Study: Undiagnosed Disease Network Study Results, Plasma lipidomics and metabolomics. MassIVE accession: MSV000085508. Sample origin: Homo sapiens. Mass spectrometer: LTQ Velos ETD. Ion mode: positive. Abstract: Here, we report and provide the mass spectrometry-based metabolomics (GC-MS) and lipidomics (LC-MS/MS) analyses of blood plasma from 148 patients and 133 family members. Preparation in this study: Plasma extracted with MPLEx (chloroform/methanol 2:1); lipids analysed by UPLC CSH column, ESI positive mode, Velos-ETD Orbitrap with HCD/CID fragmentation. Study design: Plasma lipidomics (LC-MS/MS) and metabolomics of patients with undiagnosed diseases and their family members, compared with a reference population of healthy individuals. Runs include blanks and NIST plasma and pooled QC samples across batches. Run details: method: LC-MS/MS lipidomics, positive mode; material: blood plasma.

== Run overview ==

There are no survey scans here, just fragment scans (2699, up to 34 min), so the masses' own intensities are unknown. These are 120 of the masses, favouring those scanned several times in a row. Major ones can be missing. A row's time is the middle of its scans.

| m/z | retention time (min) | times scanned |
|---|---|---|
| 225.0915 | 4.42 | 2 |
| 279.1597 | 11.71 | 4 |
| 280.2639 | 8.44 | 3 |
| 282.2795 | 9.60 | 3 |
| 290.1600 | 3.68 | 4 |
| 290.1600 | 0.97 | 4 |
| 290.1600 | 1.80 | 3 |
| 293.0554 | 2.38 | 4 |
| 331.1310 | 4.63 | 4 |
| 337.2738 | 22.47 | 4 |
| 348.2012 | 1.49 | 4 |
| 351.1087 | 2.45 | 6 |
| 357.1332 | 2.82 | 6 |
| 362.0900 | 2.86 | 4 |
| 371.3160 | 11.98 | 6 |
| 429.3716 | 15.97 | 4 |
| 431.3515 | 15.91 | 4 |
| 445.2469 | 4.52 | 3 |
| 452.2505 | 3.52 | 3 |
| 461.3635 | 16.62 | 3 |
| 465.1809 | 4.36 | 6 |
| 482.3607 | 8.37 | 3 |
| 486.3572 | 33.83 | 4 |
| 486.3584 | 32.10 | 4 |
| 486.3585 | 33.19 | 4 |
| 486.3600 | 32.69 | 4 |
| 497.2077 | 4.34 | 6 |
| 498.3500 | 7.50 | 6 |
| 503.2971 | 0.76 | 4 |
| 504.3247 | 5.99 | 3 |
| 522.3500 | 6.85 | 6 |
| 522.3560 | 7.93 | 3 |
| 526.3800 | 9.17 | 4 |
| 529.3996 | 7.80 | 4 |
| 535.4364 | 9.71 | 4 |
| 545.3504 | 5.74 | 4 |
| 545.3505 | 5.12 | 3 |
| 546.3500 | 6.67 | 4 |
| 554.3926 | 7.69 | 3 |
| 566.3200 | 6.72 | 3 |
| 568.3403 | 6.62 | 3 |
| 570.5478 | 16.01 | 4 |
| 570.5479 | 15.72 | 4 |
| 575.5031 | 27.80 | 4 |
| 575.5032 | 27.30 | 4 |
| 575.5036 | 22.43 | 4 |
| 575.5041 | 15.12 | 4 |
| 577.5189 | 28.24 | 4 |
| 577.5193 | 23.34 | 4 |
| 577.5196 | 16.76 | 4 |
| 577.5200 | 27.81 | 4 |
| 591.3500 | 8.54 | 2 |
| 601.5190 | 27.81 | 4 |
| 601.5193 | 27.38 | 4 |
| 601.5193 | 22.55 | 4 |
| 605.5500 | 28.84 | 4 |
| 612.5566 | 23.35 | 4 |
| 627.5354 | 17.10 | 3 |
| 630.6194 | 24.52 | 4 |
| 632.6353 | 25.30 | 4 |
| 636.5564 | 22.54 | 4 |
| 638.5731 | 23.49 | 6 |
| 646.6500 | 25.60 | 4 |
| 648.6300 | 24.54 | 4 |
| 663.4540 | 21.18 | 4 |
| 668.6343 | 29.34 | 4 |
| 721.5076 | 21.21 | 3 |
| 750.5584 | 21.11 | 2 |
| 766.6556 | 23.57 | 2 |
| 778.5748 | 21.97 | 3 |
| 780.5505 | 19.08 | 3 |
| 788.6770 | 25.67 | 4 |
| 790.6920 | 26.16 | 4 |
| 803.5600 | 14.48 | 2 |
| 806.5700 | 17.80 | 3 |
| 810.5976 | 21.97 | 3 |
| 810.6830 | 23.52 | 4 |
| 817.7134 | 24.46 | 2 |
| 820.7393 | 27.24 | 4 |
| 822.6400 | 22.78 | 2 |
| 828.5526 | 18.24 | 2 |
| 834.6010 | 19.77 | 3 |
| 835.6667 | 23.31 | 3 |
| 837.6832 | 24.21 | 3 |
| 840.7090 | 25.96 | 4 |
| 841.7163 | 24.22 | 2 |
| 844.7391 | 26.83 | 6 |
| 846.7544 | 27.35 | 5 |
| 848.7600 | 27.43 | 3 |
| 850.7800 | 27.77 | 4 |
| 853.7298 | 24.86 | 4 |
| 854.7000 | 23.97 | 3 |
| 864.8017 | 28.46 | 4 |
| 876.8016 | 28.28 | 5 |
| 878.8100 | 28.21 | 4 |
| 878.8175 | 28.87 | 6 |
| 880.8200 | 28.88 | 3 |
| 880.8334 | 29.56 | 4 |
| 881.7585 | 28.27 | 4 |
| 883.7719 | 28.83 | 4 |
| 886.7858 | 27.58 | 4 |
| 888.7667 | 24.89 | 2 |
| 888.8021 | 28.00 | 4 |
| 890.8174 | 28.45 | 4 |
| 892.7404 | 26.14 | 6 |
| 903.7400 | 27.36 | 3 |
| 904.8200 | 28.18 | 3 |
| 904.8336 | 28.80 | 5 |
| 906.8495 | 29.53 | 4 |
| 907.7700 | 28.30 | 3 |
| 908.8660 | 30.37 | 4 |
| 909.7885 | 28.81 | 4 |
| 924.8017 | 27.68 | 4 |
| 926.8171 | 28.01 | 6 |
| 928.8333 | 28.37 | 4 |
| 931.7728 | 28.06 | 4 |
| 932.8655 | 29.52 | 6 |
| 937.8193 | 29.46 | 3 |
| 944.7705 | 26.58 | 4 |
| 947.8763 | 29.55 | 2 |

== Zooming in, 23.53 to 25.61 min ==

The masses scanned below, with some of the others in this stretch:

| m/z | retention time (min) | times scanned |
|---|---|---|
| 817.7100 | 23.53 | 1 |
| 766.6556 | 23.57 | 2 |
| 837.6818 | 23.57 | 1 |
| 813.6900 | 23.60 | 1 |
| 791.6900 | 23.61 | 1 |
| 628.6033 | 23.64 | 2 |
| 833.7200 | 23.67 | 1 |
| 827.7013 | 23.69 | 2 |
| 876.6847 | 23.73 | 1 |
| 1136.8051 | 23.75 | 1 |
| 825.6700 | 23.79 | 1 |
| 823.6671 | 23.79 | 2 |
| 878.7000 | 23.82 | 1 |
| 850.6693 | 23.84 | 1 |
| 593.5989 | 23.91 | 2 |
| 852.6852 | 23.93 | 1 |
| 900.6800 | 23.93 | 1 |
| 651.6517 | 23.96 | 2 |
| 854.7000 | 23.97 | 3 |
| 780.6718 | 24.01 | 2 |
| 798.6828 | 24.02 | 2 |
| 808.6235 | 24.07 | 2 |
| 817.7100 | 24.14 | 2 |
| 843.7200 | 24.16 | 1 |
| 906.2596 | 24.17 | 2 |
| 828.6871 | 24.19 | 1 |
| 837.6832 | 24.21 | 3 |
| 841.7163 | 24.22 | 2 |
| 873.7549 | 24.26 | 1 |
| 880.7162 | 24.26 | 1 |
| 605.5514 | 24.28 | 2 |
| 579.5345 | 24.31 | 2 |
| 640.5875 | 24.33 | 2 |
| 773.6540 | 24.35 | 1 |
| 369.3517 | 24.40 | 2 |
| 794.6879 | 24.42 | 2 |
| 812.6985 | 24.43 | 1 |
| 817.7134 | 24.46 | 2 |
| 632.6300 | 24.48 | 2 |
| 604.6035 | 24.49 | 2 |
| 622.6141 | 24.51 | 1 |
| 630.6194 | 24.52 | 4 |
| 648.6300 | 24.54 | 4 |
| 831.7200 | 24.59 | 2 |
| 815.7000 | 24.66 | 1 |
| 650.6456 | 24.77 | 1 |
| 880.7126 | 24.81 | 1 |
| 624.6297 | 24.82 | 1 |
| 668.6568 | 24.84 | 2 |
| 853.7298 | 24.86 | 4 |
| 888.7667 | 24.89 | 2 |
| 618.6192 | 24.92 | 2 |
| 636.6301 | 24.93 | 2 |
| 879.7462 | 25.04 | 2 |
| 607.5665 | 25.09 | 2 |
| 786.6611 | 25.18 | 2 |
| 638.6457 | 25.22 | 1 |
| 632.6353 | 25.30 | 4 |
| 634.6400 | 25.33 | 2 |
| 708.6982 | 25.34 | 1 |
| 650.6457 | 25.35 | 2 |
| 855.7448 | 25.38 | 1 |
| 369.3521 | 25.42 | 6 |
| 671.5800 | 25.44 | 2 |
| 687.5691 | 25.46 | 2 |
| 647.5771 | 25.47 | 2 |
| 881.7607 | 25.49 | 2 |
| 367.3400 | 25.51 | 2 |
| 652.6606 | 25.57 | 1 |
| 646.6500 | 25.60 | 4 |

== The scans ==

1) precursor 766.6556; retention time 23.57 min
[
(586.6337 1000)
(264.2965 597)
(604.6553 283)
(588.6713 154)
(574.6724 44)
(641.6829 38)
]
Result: The ion is C46H88NO7+. This scan alone may not settle the call.

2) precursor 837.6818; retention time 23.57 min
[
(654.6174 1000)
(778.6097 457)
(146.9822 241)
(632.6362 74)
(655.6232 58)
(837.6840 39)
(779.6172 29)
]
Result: Mass differences fit C3H9N to 778.6097. Probably SM 42:1;O2, C47H95N2O6P, as [M+Na]+. Estimated probability 0.82.

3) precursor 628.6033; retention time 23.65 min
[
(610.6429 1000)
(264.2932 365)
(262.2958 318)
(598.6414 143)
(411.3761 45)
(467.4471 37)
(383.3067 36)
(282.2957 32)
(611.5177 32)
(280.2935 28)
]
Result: The ion is C42H78NO2+. This scan alone may not settle the call. Much of the strong signal is not assigned to this ion.

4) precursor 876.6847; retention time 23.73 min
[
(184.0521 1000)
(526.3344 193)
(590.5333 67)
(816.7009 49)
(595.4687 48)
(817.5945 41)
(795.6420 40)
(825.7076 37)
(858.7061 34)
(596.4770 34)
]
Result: Tentatively the lipid PC O-44:6 (C52H94NO7P, [M+H]+). This scan alone may not settle the call. Estimated probability 0.64.

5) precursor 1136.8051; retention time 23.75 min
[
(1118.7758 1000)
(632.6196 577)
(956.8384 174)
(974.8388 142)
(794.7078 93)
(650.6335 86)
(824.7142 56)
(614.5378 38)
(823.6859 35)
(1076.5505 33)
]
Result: Ion formula probably C60H114NO18+. This scan alone may not settle the call. Estimated probability 0.71.

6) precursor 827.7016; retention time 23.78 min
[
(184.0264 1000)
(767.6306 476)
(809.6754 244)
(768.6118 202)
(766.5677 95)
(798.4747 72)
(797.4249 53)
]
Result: Ion formula probably C48H96N2O6P+.

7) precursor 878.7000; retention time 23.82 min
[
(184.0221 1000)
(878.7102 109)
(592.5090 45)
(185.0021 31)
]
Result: Ion formula probably C52H97NO7P+. This scan alone may not settle the call. Much of the strong signal is not assigned to this ion.

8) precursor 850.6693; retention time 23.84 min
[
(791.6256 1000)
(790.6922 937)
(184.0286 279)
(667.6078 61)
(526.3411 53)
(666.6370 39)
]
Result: Ion formula probably C50H93NO7P+. This scan alone may not settle the call.

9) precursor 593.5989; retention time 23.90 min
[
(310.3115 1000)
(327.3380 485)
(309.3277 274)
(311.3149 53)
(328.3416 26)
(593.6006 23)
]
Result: Peaks explained: 327.3380 C20H43N2O+, 310.3115 C20H40NO+. [M+H]+ of C38H76N2O2; probably CCCCCCCCCCCCCCCCCC(=O)NCCNC(=O)CCCCCCCCCCCCCCCCC or a near isomer. Estimated probability 0.75.

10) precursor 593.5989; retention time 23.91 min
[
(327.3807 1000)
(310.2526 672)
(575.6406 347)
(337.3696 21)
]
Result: The ion is C38H77N2O2+. This scan alone may not settle the call. Much of the strong signal is not assigned to this ion.

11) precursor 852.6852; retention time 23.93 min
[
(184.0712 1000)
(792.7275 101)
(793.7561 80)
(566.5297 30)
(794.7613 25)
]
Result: Ion formula probably C50H95NO7P+. This scan alone may not settle the call.

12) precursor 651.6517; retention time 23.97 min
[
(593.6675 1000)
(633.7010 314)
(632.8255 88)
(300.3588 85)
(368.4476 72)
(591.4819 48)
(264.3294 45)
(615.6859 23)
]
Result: Reads as inorganic or metal-containing ion. This scan alone may not settle the call. Estimated probability 0.78.

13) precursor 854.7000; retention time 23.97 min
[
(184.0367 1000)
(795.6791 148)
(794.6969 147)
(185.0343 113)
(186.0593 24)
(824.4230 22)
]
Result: Likely formula C50H96NO7P ([M+H]+, ion C50H97NO7P+). This scan alone may not settle the call. Estimated probability 0.74.

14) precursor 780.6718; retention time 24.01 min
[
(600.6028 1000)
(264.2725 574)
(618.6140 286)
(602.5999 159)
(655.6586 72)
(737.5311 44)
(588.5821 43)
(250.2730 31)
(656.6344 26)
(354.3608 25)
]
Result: Ion formula probably C47H90NO7+.

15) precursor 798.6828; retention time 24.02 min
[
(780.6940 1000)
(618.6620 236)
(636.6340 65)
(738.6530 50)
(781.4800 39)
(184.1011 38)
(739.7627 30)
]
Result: Ion formula probably C47H92NO8+. This scan alone may not settle the call. Much of the strong signal is not assigned to this ion.

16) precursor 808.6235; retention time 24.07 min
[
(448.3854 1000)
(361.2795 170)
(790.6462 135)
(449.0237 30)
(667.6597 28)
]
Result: The ion is C47H87NO7P+. Estimated probability 0.97. Likely class: Glycerophospholipids. This scan alone may not settle the call.

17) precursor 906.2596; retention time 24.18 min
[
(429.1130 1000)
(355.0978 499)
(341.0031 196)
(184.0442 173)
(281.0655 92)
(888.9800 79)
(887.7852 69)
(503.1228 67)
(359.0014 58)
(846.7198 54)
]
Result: Reads as siloxane background ion. This scan alone may not settle the call. Estimated probability 0.93.

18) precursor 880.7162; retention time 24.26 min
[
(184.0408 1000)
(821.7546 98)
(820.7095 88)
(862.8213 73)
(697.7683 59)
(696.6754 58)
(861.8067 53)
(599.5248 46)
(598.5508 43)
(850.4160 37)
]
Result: Ion formula probably C52H99NO7P+. This scan alone may not settle the call.

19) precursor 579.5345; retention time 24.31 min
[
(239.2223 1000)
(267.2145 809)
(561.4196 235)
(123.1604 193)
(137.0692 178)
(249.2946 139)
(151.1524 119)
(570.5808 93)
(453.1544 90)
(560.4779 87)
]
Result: The ion is C37H71O4+. This scan alone may not settle the call.

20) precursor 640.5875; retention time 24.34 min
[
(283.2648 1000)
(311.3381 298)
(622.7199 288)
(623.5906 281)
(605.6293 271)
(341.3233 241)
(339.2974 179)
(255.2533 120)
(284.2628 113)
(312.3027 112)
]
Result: Ion formula probably C39H78NO5+.

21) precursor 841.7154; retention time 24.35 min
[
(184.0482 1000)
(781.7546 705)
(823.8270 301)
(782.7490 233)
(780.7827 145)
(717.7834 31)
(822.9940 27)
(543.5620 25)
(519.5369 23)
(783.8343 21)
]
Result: Ion formula probably C49H98N2O6P+. This scan alone may not settle the call.

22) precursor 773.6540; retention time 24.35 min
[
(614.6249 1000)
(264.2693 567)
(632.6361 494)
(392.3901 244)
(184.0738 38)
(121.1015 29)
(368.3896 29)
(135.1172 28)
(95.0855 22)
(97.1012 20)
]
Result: Mass differences fit C2H8NO4P to 632.6361. Probably PE-Cer 42:1;O2, C44H89N2O6P, as [M+H]+. Estimated probability 0.73.

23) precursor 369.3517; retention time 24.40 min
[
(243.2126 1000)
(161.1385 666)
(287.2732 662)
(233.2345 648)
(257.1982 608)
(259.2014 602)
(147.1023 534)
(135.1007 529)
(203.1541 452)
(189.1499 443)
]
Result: The ion is C27H45+. This scan alone may not settle the call. Much of the strong signal is not assigned to this ion.

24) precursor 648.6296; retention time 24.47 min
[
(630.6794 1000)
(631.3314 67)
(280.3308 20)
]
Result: The ion is C42H82NO3+. This scan alone may not settle the call. Much of the strong signal is not assigned to this ion.

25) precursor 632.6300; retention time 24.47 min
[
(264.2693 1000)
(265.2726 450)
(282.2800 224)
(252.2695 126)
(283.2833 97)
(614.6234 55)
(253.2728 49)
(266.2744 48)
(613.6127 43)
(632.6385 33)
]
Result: Reads as inorganic or metal-containing ion. This scan alone may not settle the call. Estimated probability 0.77.

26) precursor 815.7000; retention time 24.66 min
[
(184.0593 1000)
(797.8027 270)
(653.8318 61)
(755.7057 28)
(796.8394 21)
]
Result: Ion formula probably C47H96N2O6P+.

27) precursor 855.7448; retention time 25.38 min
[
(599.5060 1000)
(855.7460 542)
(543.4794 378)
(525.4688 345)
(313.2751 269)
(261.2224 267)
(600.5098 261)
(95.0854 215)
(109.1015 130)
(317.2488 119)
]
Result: Fragment formulas: 599.5060 C39H67O4+, 543.4794 C36H63O3+, 525.4688 C36H61O2+. Likely formula C55H98O6 ([M+H]+, ion C55H99O6+). Estimated probability 0.90.

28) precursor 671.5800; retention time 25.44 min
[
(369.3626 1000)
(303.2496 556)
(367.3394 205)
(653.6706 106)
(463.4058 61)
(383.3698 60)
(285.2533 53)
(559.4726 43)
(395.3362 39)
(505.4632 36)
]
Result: Ion formula probably C47H75O2+. This scan alone may not settle the call. Much of the strong signal is not assigned to this ion.

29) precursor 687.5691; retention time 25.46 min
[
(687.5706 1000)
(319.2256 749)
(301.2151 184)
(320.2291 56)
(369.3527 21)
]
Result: Fragments: 319.2256 C18H32NaO3+, 301.2151 C18H30NaO2+. Likely formula C45H76O3 ([M+Na]+, ion C45H76NaO3+). Estimated probability 0.73.

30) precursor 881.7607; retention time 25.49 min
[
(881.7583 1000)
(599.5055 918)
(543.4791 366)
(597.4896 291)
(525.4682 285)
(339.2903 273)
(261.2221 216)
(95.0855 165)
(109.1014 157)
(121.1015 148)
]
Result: Likely formula C57H100O6 ([M+H]+, ion C57H101O6+). Estimated probability 0.93. Likely class: Glycerolipids.

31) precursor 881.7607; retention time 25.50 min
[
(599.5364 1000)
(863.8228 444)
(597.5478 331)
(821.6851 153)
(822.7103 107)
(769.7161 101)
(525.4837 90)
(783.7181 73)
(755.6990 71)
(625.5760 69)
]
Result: Assigned product ions: 625.5760 C39H77O5+, 597.5478 C37H73O5+. Ion formula probably C57H101O6+.

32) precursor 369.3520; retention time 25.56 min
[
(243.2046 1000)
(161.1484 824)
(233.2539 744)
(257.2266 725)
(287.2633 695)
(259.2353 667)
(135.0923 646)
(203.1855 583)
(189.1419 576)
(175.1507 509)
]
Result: The ion is C27H45+. This scan alone may not settle the call. Much of the strong signal is not assigned to this ion.

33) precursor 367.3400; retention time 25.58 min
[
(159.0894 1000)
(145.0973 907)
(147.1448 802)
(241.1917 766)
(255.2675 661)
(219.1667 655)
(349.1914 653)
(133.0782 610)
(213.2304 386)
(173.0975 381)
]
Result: Low-mass fragments fit 145.0973 C6H13N2O2+. Formula: undetermined. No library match.

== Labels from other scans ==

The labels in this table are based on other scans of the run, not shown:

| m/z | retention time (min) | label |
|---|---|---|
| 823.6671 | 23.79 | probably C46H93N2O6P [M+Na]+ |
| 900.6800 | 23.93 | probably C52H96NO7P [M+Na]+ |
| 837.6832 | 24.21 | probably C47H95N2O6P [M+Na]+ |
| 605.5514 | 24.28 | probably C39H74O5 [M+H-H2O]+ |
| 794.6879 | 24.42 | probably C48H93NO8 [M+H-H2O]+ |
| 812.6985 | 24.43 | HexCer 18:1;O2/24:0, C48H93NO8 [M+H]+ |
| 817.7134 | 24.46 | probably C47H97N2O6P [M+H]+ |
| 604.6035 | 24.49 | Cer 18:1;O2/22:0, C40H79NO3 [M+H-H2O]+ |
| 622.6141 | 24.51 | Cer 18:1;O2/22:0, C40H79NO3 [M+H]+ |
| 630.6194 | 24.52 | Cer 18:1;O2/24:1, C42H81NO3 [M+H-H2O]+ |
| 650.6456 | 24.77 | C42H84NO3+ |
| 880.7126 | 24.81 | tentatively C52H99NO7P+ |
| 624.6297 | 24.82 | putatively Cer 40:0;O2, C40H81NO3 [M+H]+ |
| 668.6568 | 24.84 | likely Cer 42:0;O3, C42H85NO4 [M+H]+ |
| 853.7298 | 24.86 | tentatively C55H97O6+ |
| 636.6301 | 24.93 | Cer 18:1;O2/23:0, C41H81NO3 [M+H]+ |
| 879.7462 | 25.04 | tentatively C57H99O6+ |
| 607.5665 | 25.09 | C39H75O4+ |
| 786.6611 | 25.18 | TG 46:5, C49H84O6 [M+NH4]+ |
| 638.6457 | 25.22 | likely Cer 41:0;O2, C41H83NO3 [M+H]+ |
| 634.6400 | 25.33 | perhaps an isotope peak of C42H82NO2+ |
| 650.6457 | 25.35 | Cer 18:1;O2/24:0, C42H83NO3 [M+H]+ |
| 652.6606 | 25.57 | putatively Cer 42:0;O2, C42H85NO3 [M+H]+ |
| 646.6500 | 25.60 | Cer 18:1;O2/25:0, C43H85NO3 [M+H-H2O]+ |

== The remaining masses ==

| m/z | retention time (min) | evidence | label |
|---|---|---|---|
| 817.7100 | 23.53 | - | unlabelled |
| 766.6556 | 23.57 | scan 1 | probably C46H88NO7+ |
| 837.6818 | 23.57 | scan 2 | likely SM 42:1;O2, C47H95N2O6P [M+Na]+ |
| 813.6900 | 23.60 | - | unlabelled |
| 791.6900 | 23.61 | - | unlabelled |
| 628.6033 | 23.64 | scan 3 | probably C42H78NO2+ (the spectrum may be mixed) |
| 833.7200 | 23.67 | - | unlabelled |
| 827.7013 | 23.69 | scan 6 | tentatively C48H96N2O6P+ |
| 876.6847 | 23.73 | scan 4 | tentatively PC O-44:6, C52H94NO7P [M+H]+ |
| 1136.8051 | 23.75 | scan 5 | tentatively C60H114NO18+ |
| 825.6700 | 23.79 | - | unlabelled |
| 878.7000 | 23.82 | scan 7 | tentatively C52H97NO7P+ (the spectrum may be mixed) |
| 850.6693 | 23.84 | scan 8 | tentatively C50H93NO7P+ |
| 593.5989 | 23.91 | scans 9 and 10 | likely CCCCCCCCCCCCCCCCCC(=O)NCCNC(=O)CCCCCCCCCCCCCCCCC or an isomer, C38H76N2O2 [M+H]+, usually a lab contaminant |
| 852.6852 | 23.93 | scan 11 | tentatively C50H95NO7P+ |
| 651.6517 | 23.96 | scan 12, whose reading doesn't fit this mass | unlabelled |
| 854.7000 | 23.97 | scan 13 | probably C50H96NO7P [M+H]+ |
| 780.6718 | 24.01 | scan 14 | tentatively C47H90NO7+ |
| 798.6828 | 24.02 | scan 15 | tentatively C47H92NO8+ (the spectrum may be mixed) |
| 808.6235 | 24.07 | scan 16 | probably C47H87NO7P+ |
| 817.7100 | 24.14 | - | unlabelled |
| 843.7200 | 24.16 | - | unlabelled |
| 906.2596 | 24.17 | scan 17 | probably a siloxane background ion |
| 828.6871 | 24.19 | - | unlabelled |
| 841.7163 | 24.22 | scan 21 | tentatively C49H98N2O6P+ |
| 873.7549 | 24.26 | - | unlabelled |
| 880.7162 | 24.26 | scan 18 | tentatively C52H99NO7P+ |
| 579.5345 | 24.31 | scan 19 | probably C37H71O4+ |
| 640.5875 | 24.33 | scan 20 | tentatively C39H78NO5+ |
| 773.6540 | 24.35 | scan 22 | likely PE-Cer 42:1;O2, C44H89N2O6P [M+H]+ |
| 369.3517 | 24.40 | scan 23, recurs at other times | probably C27H45+ (the spectrum may be mixed) (perhaps background, or a peak's tail) |
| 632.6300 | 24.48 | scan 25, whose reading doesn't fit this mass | unlabelled |
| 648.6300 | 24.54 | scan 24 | probably C42H82NO3+ (the spectrum may be mixed) |
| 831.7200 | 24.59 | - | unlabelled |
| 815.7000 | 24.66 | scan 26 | tentatively C47H96N2O6P+ |
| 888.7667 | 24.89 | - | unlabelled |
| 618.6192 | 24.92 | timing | probably [M+H-H2O]+ of the molecule that gives 636.6301 (Cer 18:1;O2/23:0) |
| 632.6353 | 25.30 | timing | probably [M+H-H2O]+ of the molecule that gives 650.6457 (Cer 18:1;O2/24:0) |
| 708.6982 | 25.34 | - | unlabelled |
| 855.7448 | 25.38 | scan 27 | probably C55H98O6 [M+H]+ |
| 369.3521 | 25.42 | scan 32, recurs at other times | probably C27H45+ (the spectrum may be mixed) (perhaps background, or a peak's tail) |
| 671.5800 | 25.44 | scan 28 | tentatively C47H75O2+ (the spectrum may be mixed) |
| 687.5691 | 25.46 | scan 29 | probably C45H76O3 [M+Na]+ |
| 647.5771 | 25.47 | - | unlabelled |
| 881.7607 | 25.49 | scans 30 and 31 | probably C57H100O6 [M+H]+ |
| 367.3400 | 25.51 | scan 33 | unlabelled |

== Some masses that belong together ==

- At 24.93 min, 2 masses probably come from one molecule, Cer 18:1;O2/23:0 (C41H81NO3): 636.6301 [M+H]+ and 618.6192 [M+H-H2O]+.
- At 25.35 min, 2 masses probably come from one molecule, Cer 18:1;O2/24:0 (C42H83NO3): 650.6457 [M+H]+ and 632.6353 [M+H-H2O]+.